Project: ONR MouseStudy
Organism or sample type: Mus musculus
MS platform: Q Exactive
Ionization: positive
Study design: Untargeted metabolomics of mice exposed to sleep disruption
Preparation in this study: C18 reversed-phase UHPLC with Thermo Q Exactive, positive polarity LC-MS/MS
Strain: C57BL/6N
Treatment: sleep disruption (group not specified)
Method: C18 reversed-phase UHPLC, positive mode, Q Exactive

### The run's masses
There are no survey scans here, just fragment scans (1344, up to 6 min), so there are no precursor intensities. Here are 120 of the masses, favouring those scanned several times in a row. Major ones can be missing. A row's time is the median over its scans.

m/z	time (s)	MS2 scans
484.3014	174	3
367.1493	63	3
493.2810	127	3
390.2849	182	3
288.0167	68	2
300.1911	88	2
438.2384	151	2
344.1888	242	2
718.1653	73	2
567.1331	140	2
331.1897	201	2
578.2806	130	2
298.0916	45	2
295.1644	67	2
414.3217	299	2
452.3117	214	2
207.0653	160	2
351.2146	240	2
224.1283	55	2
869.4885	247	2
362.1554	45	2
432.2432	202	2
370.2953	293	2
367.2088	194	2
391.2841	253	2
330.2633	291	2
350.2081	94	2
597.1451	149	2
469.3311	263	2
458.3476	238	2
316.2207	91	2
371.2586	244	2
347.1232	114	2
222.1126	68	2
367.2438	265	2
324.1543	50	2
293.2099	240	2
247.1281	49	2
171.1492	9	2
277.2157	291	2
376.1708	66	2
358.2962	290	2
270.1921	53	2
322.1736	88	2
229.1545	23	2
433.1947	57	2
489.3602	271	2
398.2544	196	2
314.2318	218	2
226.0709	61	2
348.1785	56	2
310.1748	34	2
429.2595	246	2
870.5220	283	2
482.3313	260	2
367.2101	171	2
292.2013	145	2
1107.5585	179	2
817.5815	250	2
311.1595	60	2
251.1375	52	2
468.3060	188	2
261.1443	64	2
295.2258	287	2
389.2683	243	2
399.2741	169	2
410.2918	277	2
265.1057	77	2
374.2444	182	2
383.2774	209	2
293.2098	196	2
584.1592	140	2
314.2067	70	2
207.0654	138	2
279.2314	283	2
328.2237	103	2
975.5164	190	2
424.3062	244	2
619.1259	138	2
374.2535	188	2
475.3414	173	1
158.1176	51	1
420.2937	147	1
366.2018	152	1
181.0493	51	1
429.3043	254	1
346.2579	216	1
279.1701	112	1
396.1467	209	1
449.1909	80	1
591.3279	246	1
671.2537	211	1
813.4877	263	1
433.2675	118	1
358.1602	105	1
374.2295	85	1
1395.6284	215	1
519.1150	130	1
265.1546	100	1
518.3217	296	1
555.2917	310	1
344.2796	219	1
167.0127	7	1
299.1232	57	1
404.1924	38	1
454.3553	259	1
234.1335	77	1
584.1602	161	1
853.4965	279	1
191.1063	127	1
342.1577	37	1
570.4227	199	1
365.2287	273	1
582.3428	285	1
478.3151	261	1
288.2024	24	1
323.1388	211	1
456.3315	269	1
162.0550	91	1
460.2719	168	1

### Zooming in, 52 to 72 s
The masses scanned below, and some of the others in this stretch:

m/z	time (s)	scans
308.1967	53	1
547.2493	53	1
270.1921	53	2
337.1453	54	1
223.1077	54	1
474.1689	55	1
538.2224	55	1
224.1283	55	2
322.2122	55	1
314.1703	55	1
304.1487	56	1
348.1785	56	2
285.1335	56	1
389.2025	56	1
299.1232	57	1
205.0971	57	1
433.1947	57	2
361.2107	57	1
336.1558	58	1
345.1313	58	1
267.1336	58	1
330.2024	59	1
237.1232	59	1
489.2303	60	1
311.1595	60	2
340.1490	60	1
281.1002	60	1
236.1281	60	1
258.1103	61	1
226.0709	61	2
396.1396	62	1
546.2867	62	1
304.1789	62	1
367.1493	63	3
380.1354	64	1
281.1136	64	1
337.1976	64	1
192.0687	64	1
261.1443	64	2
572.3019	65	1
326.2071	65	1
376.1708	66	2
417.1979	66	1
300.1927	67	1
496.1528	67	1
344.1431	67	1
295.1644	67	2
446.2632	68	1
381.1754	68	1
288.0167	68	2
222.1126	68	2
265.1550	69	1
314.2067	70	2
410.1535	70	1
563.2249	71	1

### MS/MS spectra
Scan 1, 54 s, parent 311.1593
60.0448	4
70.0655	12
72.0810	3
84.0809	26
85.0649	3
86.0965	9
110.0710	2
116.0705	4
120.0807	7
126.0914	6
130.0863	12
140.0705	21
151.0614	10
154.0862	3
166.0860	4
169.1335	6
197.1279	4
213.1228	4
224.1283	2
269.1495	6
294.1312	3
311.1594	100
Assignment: Ion formula probably C15H23N2O5+. Estimated probability 0.72.
Peaks: 60.0448 C2H6NO+; 70.0655 C4H8N+; 72.0810 C4H10N+; 84.0809 C5H10N+; 85.0649 C5H9O+; 86.0965 C5H12N+; 116.0705 C5H10NO2+; 120.0807 C8H10N+; 126.0914 C7H12NO+; 130.0863 C6H12NO2+; 140.0705 C7H10NO2+; 154.0862 C8H12NO2+; 166.0860 C9H12NO2+; 169.1335 C9H17N2O+; 197.1279 C10H17N2O2+; 213.1228 C10H17N2O3+ loss of C5H6O2; 224.1283 C12H18NO3+ loss of C3H5NO2; 269.1495 C13H21N2O4+ loss of C2H2O; 311.1594 precursor

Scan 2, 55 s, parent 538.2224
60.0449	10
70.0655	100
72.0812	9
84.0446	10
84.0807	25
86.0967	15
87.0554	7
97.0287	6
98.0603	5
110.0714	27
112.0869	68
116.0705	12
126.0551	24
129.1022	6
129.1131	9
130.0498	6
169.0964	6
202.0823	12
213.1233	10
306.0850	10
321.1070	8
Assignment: By mass alone: 130.0498 C5H8NO3+, 129.1131 C5H13N4+, 126.0551 C6H8NO2+, 116.0705 C5H10NO2+, 112.0869 C5H10N3+, 98.0603 C5H8NO+, 97.0287 C5H5O2+, 87.0554 C3H7N2O+, 86.0967 C5H12N+, 84.0807 C5H10N+, 84.0446 C4H6NO+, 72.0812 C4H10N+, 70.0655 C4H8N+, 60.0449 C2H6NO+. Formula: undetermined. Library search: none.

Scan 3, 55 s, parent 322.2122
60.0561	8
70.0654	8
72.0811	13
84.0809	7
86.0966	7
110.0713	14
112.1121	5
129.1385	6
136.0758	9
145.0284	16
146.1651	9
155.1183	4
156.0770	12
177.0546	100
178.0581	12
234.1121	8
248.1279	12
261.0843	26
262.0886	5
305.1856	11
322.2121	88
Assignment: C17H28N3O3+; most likely C17H27N3O3 as [M+H]+. No structure assigned. Estimated probability 0.98.
Peaks: 70.0654 C4H8N+; 72.0811 C4H10N+; 84.0809 C5H10N+; 86.0966 C5H12N+; 110.0713 C5H8N3+; 112.1121 C7H14N+; 129.1385 C7H17N2+; 136.0758 C8H10NO+; 145.0284 C9H5O2+; 146.1651 C7H20N3+; 155.1183 C8H15N2O+; 156.0770 C6H10N3O2+; 177.0546 C10H9O3+; 234.1121 C13H16NO3+ loss of C4H12N2; 248.1279 C14H18NO3+ loss of C3H10N2; 305.1856 C17H25N2O3+ loss of NH3; 322.2121 precursor

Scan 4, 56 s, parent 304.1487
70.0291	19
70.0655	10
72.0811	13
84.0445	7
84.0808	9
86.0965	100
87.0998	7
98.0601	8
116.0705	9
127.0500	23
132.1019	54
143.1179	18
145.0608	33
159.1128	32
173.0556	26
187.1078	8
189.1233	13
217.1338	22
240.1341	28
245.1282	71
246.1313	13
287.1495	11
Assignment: C12H22N3O6+; most likely C12H21N3O6 as [M+H]+. No structure assigned. Estimated probability 0.97. Likely class: Polypeptides.
Candidates for C12H21N3O6 [M+H]+, with the chance of each: Asp-Gly-Leu, CC(C)CC(NC(=O)CNC(=O)C(N)CC(=O)O)C(=O)O (15%); Asp-Gly-Ile, CCC(C)C(NC(=O)CNC(=O)C(N)CC(=O)O)C(=O)O (8%); none of these (77%)
Peaks: 70.0291 C3H4NO+; 70.0655 C4H8N+; 72.0811 C4H10N+; 84.0445 C4H6NO+; 84.0808 C5H10N+; 86.0965 C5H12N+; 98.0601 C5H8NO+; 116.0705 C5H10NO2+; 127.0500 C5H7N2O2+; 132.1019 C6H14NO2+; 143.1179 C7H15N2O+; 145.0608 C5H9N2O3+; 159.1128 C7H15N2O2+; 173.0556 C6H9N2O4+; 187.1078 C8H15N2O3+; 189.1233 C8H17N2O3+; 240.1341 C11H18N3O3+ loss of CH2O2 + H2O

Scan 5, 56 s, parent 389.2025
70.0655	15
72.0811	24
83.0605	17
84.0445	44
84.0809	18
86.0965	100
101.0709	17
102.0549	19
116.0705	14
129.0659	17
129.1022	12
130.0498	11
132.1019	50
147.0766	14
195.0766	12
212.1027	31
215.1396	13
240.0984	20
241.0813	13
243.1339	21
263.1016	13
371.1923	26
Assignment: C16H29N4O7+; most likely C16H28N4O7 as [M+H]+. No structure assigned. Estimated probability 0.97. Likely class: Carboxylic acids and derivatives.
Candidates for C16H28N4O7 [M+H]+, with the chance of each: Gln-Glu-Leu, CC(C)CC(NC(=O)C(CCC(=O)O)NC(=O)C(N)CCC(N)=O)C(=O)O (34%); Gln-Glu-Ile, CCC(C)C(NC(=O)C(CCC(=O)O)NC(=O)C(N)CCC(N)=O)C(=O)O (9%); Glu-Gln-Leu, CC(C)CC(NC(=O)C(CCC(N)=O)NC(=O)C(N)CCC(=O)O)C(=O)O (8%); none of these (49%)
Peaks: 70.0655 C4H8N+; 72.0811 C4H10N+; 83.0605 C4H7N2+; 84.0445 C4H6NO+; 84.0809 C5H10N+; 86.0965 C5H12N+; 101.0709 C4H9N2O+; 102.0549 C4H8NO2+; 116.0705 C5H10NO2+; 129.0659 C5H9N2O2+; 129.1022 C6H13N2O+; 130.0498 C5H8NO3+; 132.1019 C6H14NO2+; 147.0766 C5H11N2O3+; 195.0766 C9H11N2O3+; 212.1027 C9H14N3O3+; 215.1396 C10H19N2O3+; 240.0984 C10H14N3O4+; 241.0813 C10H13N2O5+; 243.1339 C11H19N2O4+; 263.1016 C13H15N2O4+; 371.1923 C16H27N4O6+ loss of H2O

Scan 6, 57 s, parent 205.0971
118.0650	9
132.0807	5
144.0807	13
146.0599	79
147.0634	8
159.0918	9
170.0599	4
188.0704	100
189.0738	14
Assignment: Tryptophan, C11H12N2O2, [M+H]+, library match (level 2). SMILES NC(Cc1c[nH]c2ccccc12)C(=O)O Could also be O=C(O)CNCc1c[nH]c2ccccc12. Class: Indoles and derivatives.
Peaks: 118.0650 C8H8N+ loss of C3H5NO2; 132.0807 C9H10N+ loss of C2H3NO2; 144.0807 C10H10N+ loss of CH3NO2; 146.0599 C9H8NO+ loss of C2H5NO; 159.0918 C10H11N2+ loss of CH2O2; 170.0599 C11H8NO+ loss of H2O + NH3; 188.0704 C11H10NO2+ loss of NH3

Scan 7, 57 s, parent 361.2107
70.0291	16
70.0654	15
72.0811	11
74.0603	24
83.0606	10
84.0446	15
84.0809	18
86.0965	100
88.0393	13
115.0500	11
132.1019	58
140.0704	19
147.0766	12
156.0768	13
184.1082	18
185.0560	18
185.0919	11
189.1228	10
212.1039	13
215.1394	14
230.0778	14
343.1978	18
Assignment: By mass alone: 147.0766 C5H11N2O3+, 132.1019 C6H14NO2+, 115.0500 C4H7N2O2+, 88.0393 C3H6NO2+, 86.0965 C5H12N+, 84.0809 C5H10N+, 84.0446 C4H6NO+, 83.0606 C4H7N2+, 74.0603 C3H8NO+, 72.0811 C4H10N+, 70.0654 C4H8N+, 70.0291 C3H4NO+. Candidate ion formulas, none certain: C20H29N2O4+ 0.47. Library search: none.

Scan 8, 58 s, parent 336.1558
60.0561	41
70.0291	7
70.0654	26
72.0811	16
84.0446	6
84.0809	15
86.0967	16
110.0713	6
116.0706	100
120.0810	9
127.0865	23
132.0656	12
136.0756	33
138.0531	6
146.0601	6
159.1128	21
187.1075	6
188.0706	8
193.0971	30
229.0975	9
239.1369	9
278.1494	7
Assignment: C16H22N3O5+; most likely C16H21N3O5 as [M+H]+. No structure assigned. Estimated probability 0.96. Likely class: Carboxylic acids and derivatives.
Candidates for C16H21N3O5 [M+H]+, with the chance of each: Gly-Tyr-Pro, NCC(=O)NC(Cc1ccc(O)cc1)C(=O)N1CCCC1C(=O)O (48%); none of these (52%)
Peaks: 70.0291 C3H4NO+; 70.0654 C4H8N+; 72.0811 C4H10N+; 84.0446 C4H6NO+; 84.0809 C5H10N+; 86.0967 C5H12N+; 110.0713 C5H8N3+; 116.0706 C5H10NO2+; 120.0810 C8H10N+; 127.0865 C6H11N2O+; 132.0656 C5H10NO3+; 136.0756 C8H10NO+; 146.0601 C9H8NO+; 159.1128 C7H15N2O2+; 187.1075 C8H15N2O3+; 188.0706 C11H10NO2+; 193.0971 C10H13N2O2+; 229.0975 C13H13N2O2+; 278.1494 C14H20N3O3+ loss of C2H2O2

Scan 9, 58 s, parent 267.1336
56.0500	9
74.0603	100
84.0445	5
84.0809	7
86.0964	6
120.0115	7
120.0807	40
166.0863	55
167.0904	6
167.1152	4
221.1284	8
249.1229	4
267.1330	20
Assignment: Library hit: H-Thr-Phe-OH; C13H18N2O4; [M+H]+; CC(O)C(N)C(=O)NC(Cc1ccccc1)C(=O)O. Isomers are not excluded. Belongs to Organic acids and derivatives / Carboxylic acids and derivatives.
Peaks: 56.0500 C3H6N+; 74.0603 C3H8NO+; 84.0445 C4H6NO+; 84.0809 C5H10N+; 86.0964 C5H12N+; 120.0807 C8H10N+ phenylalanine immonium; 166.0863 C9H12NO2+; 221.1284 C12H17N2O2+ loss of CH2O2; 249.1229 C13H17N2O3+ loss of H2O; 267.1330 precursor

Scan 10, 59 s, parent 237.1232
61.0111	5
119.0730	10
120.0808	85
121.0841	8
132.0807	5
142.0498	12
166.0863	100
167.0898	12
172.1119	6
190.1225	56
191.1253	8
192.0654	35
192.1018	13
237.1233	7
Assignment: Ion formula C12H17N2O3+; adduct and structure open. Estimated probability 1.00. Likely class: Carboxylic acids and derivatives.
Candidates for C12H16N2O3 [M+H]+, with the chance of each: Ala-phe, CC(N)C(=O)NC(Cc1ccccc1)C(=O)O (29%); 2-(ethylcarbamoylamino)-3-phenylpropanoic acid, CCNC(=O)NC(Cc1ccccc1)C(=O)O (8%); beta-Ala-Phe, NCCC(=O)NC(Cc1ccccc1)C(=O)O (3%); none of these (60%)
Peaks: 119.0730 C8H9N+•; 120.0808 C8H10N+; 132.0807 C9H10N+; 142.0498 C6H8NO3+ loss of C6H9N; 166.0863 C9H12NO2+ loss of C3H5NO; 192.0654 C10H10NO3+ loss of C2H7N; 192.1018 C11H14NO2+ loss of CH3NO; 237.1233 precursor

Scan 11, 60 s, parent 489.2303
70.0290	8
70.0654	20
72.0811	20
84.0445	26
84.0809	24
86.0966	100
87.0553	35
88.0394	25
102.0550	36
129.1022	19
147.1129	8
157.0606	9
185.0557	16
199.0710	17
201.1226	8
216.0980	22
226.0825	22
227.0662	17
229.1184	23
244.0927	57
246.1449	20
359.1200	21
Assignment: [M+H]+ of C19H32N6O9; a weak lead is CCC(C)C(NC(=O)C(CC(N)=O)NC(=O)C(CCC(=O)O)NC(=O)C(N)CC(N)=O)C(=O)O or something close to it. Estimated probability 0.52. Likely class: Polypeptides.
Candidates for C19H32N6O9 [M+H]+, with the chance of each: CCC(C)C(NC(=O)C(CC(N)=O)NC(=O)C(CCC(=O)O)NC(=O)C(N)CC(N)=O)C(=O)O (19%); CC(C)CC(NC(=O)C(CC(N)=O)NC(=O)C(CCC(=O)O)NC(=O)C(N)CC(N)=O)C(=O)O (in silico) (5%); none of these (76%)
Peaks: 70.0290 C3H4NO+; 70.0654 C4H8N+; 72.0811 C4H10N+; 84.0445 C4H6NO+; 84.0809 C5H10N+; 86.0966 C5H12N+; 87.0553 C3H7N2O+; 88.0394 C3H6NO2+; 102.0550 C4H8NO2+; 129.1022 C6H13N2O+; 147.1129 C6H15N2O2+; 157.0606 C6H9N2O3+; 185.0557 C7H9N2O4+; 199.0710 C8H11N2O4+; 201.1226 C9H17N2O3+; 216.0980 C8H14N3O4+; 226.0825 C9H12N3O4+; 227.0662 C9H11N2O5+; 244.0927 C9H14N3O5+; 246.1449 C10H20N3O4+; 359.1200 C13H19N4O8+

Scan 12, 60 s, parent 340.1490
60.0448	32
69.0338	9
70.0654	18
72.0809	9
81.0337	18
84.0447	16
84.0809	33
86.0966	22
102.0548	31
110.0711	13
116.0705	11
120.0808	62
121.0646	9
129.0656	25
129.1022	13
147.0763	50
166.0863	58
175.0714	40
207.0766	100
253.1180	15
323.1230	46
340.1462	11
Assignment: [M+H]+ of C15H21N3O6; a weak lead is Ser-Ser-Phe, NC(CO)C(=O)NC(CO)C(=O)NC(Cc1ccccc1)C(=O)O or something close to it. Estimated probability 0.57. Likely class: Polypeptides.
Peaks: 60.0448 C2H6NO+; 69.0338 C4H5O+; 70.0654 C4H8N+; 72.0809 C4H10N+; 81.0337 C5H5O+; 84.0447 C4H6NO+; 84.0809 C5H10N+; 86.0966 C5H12N+; 102.0548 C4H8NO2+; 110.0711 C5H8N3+; 116.0705 C5H10NO2+; 120.0808 C8H10N+; 121.0646 C8H9O+; 129.0656 C5H9N2O2+; 129.1022 C6H13N2O+; 147.0763 C5H11N2O3+; 166.0863 C9H12NO2+; 175.0714 C6H11N2O4+; 207.0766 C10H11N2O3+; 253.1180 C12H17N2O4+ loss of C3H5NO2; 323.1230 C15H19N2O6+ loss of NH3; 340.1462 precursor

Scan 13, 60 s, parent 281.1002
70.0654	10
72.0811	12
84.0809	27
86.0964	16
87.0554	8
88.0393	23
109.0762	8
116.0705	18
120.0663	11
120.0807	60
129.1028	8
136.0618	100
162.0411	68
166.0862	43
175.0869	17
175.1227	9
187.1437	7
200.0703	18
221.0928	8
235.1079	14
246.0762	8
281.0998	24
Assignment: C10H13N6O4+; most likely C10H12N6O4 as [M+H]+. No structure assigned. Estimated probability 0.95.
Candidates for C10H12N6O4 [M+H]+, with the chance of each: 3-hydroxy-2-(7H-purin-6-ylcarbamoylamino)butanoic acid, CC(O)C(NC(=O)Nc1ncnc2nc[nH]c12)C(=O)O (47%); none of these (53%)
Peaks: 70.0654 C4H8N+; 72.0811 C4H10N+; 84.0809 C5H10N+; 87.0554 C3H7N2O+; 88.0393 C3H6NO2+; 109.0762 C6H9N2+; 116.0705 C5H10NO2+; 120.0663 C4H10NO3+; 136.0618 C5H6N5+; 162.0411 C6H4N5O+; 281.0998 precursor

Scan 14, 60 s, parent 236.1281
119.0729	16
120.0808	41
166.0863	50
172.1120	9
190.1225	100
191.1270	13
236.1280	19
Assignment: C13H18NO3+; most likely C13H17NO3 as [M+H]+. No structure assigned. Estimated probability 0.98. Likely class: Carboxylic acids and derivatives.
Candidates for C13H17NO3 [M+H]+, with the chance of each: 2-(2-methylpropanoylamino)-3-phenylpropanoic acid, CC(C)C(=O)NC(Cc1ccccc1)C(=O)O (8%); CC(=O)C(C)NC(Cc1ccccc1)C(=O)O (in silico) (6%); Phe-C4:0, CCCC(=O)NC(Cc1ccccc1)C(=O)O (5%); none of these (81%)
Peaks: 119.0729 C8H9N+•; 120.0808 C8H10N+; 166.0863 C9H12NO2+ loss of C4H6O; 172.1120 C12H14N+ loss of CH2O2 + H2O; 190.1225 C12H16NO+ loss of CH2O2; 236.1280 precursor

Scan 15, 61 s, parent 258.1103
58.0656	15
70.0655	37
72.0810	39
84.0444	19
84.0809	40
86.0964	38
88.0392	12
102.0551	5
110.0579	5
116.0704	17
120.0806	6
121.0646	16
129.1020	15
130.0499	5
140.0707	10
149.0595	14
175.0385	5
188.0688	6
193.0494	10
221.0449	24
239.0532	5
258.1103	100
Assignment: Appears at about the same time as scan 14, and the two masses fit one molecule, C13H17NO3, as [M+H]+ there and [M+Na]+ here. So this ion is probably C13H17NNaO3+.
Peaks: 58.0656 C3H8N+; 70.0655 C4H8N+; 72.0810 C4H10N+; 84.0444 C4H6NO+; 84.0809 C5H10N+; 86.0964 C5H12N+; 88.0392 C3H6NO2+; 102.0551 C4H8NO2+; 110.0579 C4H9NNaO+; 116.0704 C5H10NO2+; 120.0806 C8H10N+; 121.0646 C8H9O+; 130.0499 C5H8NO3+; 140.0707 C7H10NO2+; 149.0595 C9H9O2+; 175.0385 C10H7O3+; 188.0688 C9H11NNaO2+ loss of C4H6O; 258.1103 precursor

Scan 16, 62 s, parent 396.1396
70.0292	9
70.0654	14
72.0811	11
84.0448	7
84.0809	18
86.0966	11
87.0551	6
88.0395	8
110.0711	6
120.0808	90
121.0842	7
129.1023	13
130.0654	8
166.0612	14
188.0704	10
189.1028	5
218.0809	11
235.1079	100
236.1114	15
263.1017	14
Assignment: [M+H]+ of C17H21N3O8; a weak lead is Asp-Phe-Asp, NC(CC(=O)O)C(=O)NC(Cc1ccccc1)C(=O)NC(CC(=O)O)C(=O)O or something close to it. Estimated probability 0.69. Likely class: Polypeptides.
Peaks: 70.0292 C3H4NO+; 70.0654 C4H8N+; 72.0811 C4H10N+; 84.0448 C4H6NO+; 84.0809 C5H10N+; 86.0966 C5H12N+; 87.0551 C3H7N2O+; 88.0395 C3H6NO2+; 110.0711 C5H8N3+; 120.0808 C8H10N+; 129.1023 C6H13N2O+; 130.0654 C9H8N+; 166.0612 C7H8N3O2+; 188.0704 C11H10NO2+; 189.1028 C11H13N2O+; 218.0809 C12H12NO3+; 235.1079 C12H15N2O3+; 263.1017 C13H15N2O4+

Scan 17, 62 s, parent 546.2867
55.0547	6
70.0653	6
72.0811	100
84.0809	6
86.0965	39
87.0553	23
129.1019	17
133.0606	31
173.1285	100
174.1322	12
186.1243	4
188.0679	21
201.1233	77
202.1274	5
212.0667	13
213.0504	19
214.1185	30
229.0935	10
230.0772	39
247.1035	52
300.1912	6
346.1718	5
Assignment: C22H40N7O9+; most likely C22H39N7O9 as [M+H]+. No structure assigned. Estimated probability 0.92. Likely class: Carboxylic acids and derivatives.
Peaks: 55.0547 C4H7+; 70.0653 C4H8N+; 72.0811 C4H10N+; 84.0809 C5H10N+; 86.0965 C5H12N+; 87.0553 C3H7N2O+; 129.1019 C6H13N2O+; 133.0606 C4H9N2O3+; 173.1285 C8H17N2O2+; 186.1243 C8H16N3O2+; 188.0679 C7H6N7+; 201.1233 C9H17N2O3+; 212.0667 C8H10N3O4+; 213.0504 C8H9N2O5+; 214.1185 C9H16N3O3+; 229.0935 C8H13N4O4+; 247.1035 C8H15N4O5+; 300.1912 C14H26N3O4+; 346.1718 C13H24N5O6+

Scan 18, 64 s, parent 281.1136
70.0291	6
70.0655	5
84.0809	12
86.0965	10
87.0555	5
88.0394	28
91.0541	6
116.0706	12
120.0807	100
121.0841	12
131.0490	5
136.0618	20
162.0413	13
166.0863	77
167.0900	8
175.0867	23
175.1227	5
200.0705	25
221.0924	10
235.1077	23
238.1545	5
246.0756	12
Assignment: Formula C13H16N2O5, ion [M+H]+. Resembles Asp-Phe (NC(CC(=O)O)C(=O)NC(Cc1ccccc1)C(=O)O) but not peak for peak; possibly an isomer. Belongs to Organic acids and derivatives > Carboxylic acids and derivatives.
Peaks: 70.0291 C3H4NO+; 88.0394 C3H6NO2+; 91.0541 C7H7+; 120.0807 C8H10N+; 131.0490 C9H7O+; 166.0863 C9H12NO2+; 175.0867 C10H11N2O+; 200.0705 C12H10NO2+; 221.0924 C11H13N2O3+ loss of C2H4O2; 235.1077 C12H15N2O3+ loss of CH2O2; 246.0756 C13H12NO4+ loss of H2O + NH3

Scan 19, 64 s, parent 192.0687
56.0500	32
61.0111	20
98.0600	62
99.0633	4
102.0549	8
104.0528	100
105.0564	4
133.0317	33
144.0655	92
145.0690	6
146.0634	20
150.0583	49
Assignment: N-acetyl-dl-methionine, C7H13NO3S, [M+H]+, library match (level 2). SMILES CSCCC(NC(C)=O)C(=O)O The isomer CCCC(=O)NC(CS)C(=O)O fits about as well. Belongs to Organic acids and derivatives > Carboxylic acids and derivatives.
Peaks: 56.0500 C3H6N+; 61.0111 C2H5S+; 98.0600 C5H8NO+ loss of C2H6O2S; 102.0549 C4H8NO2+ loss of C3H6OS; 104.0528 C4H10NS+ loss of C3H4O3; 133.0317 C5H9O2S+ loss of C2H5NO; 144.0655 C6H10NO3+ loss of CH4S; 146.0634 C6H12NOS+ loss of CH2O2; 150.0583 C5H12NO2S+ loss of C2H2O

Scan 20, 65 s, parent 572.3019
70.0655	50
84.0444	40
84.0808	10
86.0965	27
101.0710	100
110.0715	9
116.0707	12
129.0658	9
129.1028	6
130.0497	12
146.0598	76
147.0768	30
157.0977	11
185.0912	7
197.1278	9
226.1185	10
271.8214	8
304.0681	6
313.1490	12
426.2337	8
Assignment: C24H42N7O9+; most likely C24H41N7O9 as [M+H]+. No structure assigned. Estimated probability 0.93. Likely class: Polypeptides.
Peaks: 70.0655 C4H8N+; 84.0444 C4H6NO+; 84.0808 C5H10N+; 86.0965 C5H12N+; 101.0710 C4H9N2O+; 110.0715 C5H8N3+; 116.0707 C5H10NO2+; 129.0658 C5H9N2O2+; 129.1028 C6H13N2O+; 130.0497 C5H8NO3+; 146.0598 C9H8NO+; 147.0768 C5H11N2O3+; 157.0977 C7H13N2O2+; 185.0912 C8H13N2O3+; 197.1278 C10H17N2O2+; 226.1185 C10H16N3O3+; 304.0681 C12H10N5O5+; 426.2337 C19H32N5O6+

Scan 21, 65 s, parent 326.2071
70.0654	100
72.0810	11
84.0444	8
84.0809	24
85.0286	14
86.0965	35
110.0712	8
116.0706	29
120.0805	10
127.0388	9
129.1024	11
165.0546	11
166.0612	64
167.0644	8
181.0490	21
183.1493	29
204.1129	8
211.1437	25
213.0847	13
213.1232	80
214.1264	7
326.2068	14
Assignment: C16H28N3O4+; most likely C16H27N3O4 as [M+H]+. No structure assigned. Estimated probability 0.97. Likely class: Polypeptides.
Candidates for C16H27N3O4 [M+H]+, with the chance of each: Ile-Pro-Pro, CCC(C)C(N)C(=O)N1CCCC1C(=O)N1CCCC1C(=O)O (16%); Leu-Pro-Pro, CC(C)CC(N)C(=O)N1CCCC1C(=O)N1CCCC1C(=O)O (14%); none of these (70%)
Peaks: 70.0654 C4H8N+; 72.0810 C4H10N+; 84.0444 C4H6NO+; 84.0809 C5H10N+; 85.0286 C4H5O2+; 86.0965 C5H12N+; 110.0712 C5H8N3+; 116.0706 C5H10NO2+; 120.0805 C8H10N+; 127.0388 C6H7O3+; 129.1024 C6H13N2O+; 165.0546 C9H9O3+; 166.0612 C7H8N3O2+; 181.0490 C9H9O4+; 183.1493 C10H19N2O+; 211.1437 C11H19N2O2+; 213.1232 C10H17N2O3+; 326.2068 precursor

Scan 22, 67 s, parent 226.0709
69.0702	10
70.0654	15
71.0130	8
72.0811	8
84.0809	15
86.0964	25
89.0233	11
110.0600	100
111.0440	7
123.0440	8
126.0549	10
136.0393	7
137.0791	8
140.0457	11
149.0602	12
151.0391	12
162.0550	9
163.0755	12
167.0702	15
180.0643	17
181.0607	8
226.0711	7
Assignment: C10H12NO5+; most likely C10H11NO5 as [M+H]+. No structure assigned. Estimated probability 0.98.
Peaks: 69.0702 C5H9+; 70.0654 C4H8N+; 71.0130 C3H3O2+; 89.0233 C3H5O3+; 110.0600 C6H8NO+; 111.0440 C6H7O2+; 123.0440 C7H7O2+; 126.0549 C6H8NO2+; 136.0393 C7H6NO2+ loss of C3H6O3; 149.0602 C9H9O2+ loss of CH3NO3; 151.0391 C8H7O3+ loss of C2H5NO2; 162.0550 C9H8NO2+ loss of CH2O2 + H2O; 167.0702 C9H11O3+ loss of CHNO2; 226.0711 precursor

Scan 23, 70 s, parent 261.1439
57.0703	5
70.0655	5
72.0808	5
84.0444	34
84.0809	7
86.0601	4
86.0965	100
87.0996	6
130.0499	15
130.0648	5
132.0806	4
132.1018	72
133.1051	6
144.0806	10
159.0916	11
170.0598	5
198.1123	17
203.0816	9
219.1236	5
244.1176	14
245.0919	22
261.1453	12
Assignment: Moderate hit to gamma-Glutamylleucine, CC(C)CC(N=C(O)CCC(N)C(=O)O)C(=O)O; C11H20N2O5 as [M+H]+. The formula is firmer than the structure. Compound class: Organic acids and derivatives > Carboxylic acids and derivatives.
Peaks: 84.0444 C4H6NO+; 86.0601 C4H8NO+; 86.0965 C5H12N+; 130.0499 C5H8NO3+; 132.1018 C6H14NO2+; 198.1123 C10H16NO3+ loss of CH5NO2; 244.1176 C11H18NO5+ loss of NH3; 261.1453 precursor

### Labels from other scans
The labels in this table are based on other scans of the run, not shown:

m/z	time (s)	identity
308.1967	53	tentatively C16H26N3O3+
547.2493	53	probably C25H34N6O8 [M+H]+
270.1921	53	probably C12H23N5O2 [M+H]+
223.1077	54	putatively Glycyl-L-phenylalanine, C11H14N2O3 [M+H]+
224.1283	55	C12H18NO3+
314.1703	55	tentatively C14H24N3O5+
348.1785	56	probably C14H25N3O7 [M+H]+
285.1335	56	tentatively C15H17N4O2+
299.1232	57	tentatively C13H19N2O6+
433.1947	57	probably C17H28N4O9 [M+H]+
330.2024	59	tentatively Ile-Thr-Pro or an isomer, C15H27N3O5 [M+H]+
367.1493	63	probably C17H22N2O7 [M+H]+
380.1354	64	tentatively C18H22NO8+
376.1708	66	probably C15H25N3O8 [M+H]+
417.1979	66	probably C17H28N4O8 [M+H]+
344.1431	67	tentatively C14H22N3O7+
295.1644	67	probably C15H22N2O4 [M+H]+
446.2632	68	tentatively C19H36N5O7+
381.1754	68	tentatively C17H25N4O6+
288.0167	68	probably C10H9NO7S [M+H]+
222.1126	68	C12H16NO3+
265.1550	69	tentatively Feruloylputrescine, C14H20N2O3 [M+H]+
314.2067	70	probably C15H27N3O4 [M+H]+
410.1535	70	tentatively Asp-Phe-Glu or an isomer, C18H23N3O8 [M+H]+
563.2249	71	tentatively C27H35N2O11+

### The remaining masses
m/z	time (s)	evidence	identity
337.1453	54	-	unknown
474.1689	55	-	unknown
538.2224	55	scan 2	unknown
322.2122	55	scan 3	probably C17H27N3O3 [M+H]+
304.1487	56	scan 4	probably C12H21N3O6 [M+H]+
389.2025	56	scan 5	probably C16H28N4O7 [M+H]+
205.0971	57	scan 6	putatively Tryptophan or an isomer, C11H12N2O2 [M+H]+
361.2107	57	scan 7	unknown
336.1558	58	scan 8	probably C16H21N3O5 [M+H]+
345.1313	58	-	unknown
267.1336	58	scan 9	putatively H-Thr-Phe-OH, C13H18N2O4 [M+H]+
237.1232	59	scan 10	C12H17N2O3+
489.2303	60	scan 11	tentatively CCC(C)C(NC(=O)C(CC(N)=O)NC(=O)C(CCC(=O)O)NC(=O)C(N)CC(N)=O)C(=O)O or an isomer, C19H32N6O9 [M+H]+
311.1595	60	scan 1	tentatively C15H23N2O5+
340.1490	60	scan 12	tentatively Ser-Ser-Phe or an isomer, C15H21N3O6 [M+H]+
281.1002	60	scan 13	probably C10H12N6O4 [M+H]+
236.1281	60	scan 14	probably C13H17NO3 [M+H]+
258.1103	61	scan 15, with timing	probably [M+Na]+ of the molecule that gives 236.1281 (C13H17NO3)
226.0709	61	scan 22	probably C10H11NO5 [M+H]+
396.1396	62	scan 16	tentatively Asp-Phe-Asp or an isomer, C17H21N3O8 [M+H]+
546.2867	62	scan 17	probably C22H39N7O9 [M+H]+
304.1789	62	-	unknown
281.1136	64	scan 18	tentatively Asp-Phe or an isomer, C13H16N2O5 [M+H]+
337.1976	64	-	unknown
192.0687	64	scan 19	putatively N-acetyl-dl-methionine or an isomer, C7H13NO3S [M+H]+
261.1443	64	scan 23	tentatively gamma-Glutamylleucine or an isomer, C11H20N2O5 [M+H]+
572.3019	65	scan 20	probably C24H41N7O9 [M+H]+
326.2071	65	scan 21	probably C16H27N3O4 [M+H]+
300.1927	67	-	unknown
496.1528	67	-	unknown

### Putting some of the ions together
- At 60 s, 2 masses probably come from one molecule, C13H17NO3: 236.1281 [M+H]+ and 258.1103 [M+Na]+.